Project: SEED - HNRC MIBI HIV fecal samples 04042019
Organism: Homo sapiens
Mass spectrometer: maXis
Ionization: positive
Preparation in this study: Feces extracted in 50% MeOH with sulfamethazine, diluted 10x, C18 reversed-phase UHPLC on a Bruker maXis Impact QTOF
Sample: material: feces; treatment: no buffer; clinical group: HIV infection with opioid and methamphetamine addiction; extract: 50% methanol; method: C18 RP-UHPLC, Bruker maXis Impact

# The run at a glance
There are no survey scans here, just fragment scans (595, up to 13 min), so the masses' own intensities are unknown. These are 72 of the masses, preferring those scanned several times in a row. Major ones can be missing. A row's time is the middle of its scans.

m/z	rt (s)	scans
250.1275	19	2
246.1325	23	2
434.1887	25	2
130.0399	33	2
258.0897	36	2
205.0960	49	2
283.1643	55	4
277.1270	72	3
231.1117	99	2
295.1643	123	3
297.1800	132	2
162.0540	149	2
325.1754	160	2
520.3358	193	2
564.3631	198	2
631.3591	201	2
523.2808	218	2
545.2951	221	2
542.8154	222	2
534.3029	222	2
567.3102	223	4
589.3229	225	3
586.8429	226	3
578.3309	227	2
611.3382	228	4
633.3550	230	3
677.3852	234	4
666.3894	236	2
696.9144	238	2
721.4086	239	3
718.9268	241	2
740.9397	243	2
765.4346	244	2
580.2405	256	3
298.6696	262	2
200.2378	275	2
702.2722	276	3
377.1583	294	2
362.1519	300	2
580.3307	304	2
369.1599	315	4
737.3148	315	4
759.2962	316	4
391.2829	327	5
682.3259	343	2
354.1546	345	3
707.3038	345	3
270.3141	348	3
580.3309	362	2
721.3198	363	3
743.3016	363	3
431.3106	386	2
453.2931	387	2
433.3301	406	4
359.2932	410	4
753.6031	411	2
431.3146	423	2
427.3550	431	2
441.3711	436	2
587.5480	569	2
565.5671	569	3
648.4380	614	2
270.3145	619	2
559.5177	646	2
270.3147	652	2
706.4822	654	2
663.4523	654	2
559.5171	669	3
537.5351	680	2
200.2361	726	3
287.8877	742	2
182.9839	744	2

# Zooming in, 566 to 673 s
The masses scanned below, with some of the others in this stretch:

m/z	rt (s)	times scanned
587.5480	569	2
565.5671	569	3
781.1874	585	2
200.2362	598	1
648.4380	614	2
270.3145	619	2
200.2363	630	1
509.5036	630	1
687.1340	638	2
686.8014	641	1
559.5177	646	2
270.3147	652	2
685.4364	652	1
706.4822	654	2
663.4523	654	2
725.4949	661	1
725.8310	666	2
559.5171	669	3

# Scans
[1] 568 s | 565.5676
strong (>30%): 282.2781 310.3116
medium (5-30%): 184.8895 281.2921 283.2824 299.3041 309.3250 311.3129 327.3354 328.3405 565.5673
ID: Best ion formula, uncertain: C36H73N2O2+. The call may need more than this one scan.
Peaks: 565.5673 C36H73N2O2+ precursor | 327.3354 C20H43N2O+ | 309.3250 C20H41N2+ | 299.3041 C18H39N2O+ | 282.2781 C18H36NO+ | 281.2921 C18H37N2+
Possible structures for C36H72N2O2 [M+H]+ (probability): N-[2-(hexadecanoylamino)ethyl]octadecanamide, CCCCCCCCCCCCCCCCCC(=O)NCCNC(=O)CCCCCCCCCCCCCCC (0.08) | CCCCCCCCCCCCCCCC(=O)NCCN(CC)C(=O)CCCCCCCCCCCCCCC (in silico) (0.04) | none of these (0.88)

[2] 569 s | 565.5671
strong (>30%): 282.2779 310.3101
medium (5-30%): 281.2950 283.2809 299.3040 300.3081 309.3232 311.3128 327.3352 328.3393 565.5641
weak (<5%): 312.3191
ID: Best ion formula, uncertain: C36H73N2O2+. The call may need more than this one scan.

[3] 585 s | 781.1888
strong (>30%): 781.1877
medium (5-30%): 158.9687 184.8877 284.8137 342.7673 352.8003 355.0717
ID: Reads as siloxane background ion. This scan alone may not settle the call.

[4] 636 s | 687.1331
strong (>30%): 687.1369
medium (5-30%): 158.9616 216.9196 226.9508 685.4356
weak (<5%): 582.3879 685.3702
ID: Reads as inorganic or metal-containing ion.

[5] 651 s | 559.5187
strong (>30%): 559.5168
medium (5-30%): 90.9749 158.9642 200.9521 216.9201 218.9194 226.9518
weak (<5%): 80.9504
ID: Reads as inorganic or metal-containing ion.

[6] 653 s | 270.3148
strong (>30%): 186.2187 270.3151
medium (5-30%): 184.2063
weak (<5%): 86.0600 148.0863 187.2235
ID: Composition C18H40N+; not identified further. This scan alone may not settle the call.

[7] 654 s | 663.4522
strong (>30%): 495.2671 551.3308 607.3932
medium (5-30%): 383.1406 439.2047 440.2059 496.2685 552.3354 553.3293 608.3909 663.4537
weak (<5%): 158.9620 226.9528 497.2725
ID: Composition C42H64O4P+; not identified further. This scan alone may not settle the call.

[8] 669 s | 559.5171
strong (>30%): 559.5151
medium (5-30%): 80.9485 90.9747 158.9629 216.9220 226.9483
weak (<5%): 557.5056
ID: Reads as inorganic or metal-containing ion.

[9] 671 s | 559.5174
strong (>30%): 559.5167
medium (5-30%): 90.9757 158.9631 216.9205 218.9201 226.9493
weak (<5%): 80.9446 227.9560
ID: Reads as inorganic or metal-containing ion.

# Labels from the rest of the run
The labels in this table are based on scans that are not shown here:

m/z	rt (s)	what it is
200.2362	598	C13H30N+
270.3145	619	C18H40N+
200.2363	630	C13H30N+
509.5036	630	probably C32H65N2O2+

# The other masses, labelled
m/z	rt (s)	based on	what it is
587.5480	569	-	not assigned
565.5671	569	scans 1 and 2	tentatively C36H73N2O2+
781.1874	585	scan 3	probably a siloxane background ion
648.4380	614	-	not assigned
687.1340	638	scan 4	probably an inorganic or metal-containing ion
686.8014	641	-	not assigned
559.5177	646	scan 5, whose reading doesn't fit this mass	not assigned
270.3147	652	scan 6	probably C18H40N+
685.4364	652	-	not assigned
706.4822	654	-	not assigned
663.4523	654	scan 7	probably C42H64O4P+
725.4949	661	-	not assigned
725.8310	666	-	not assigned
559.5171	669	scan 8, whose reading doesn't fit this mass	not assigned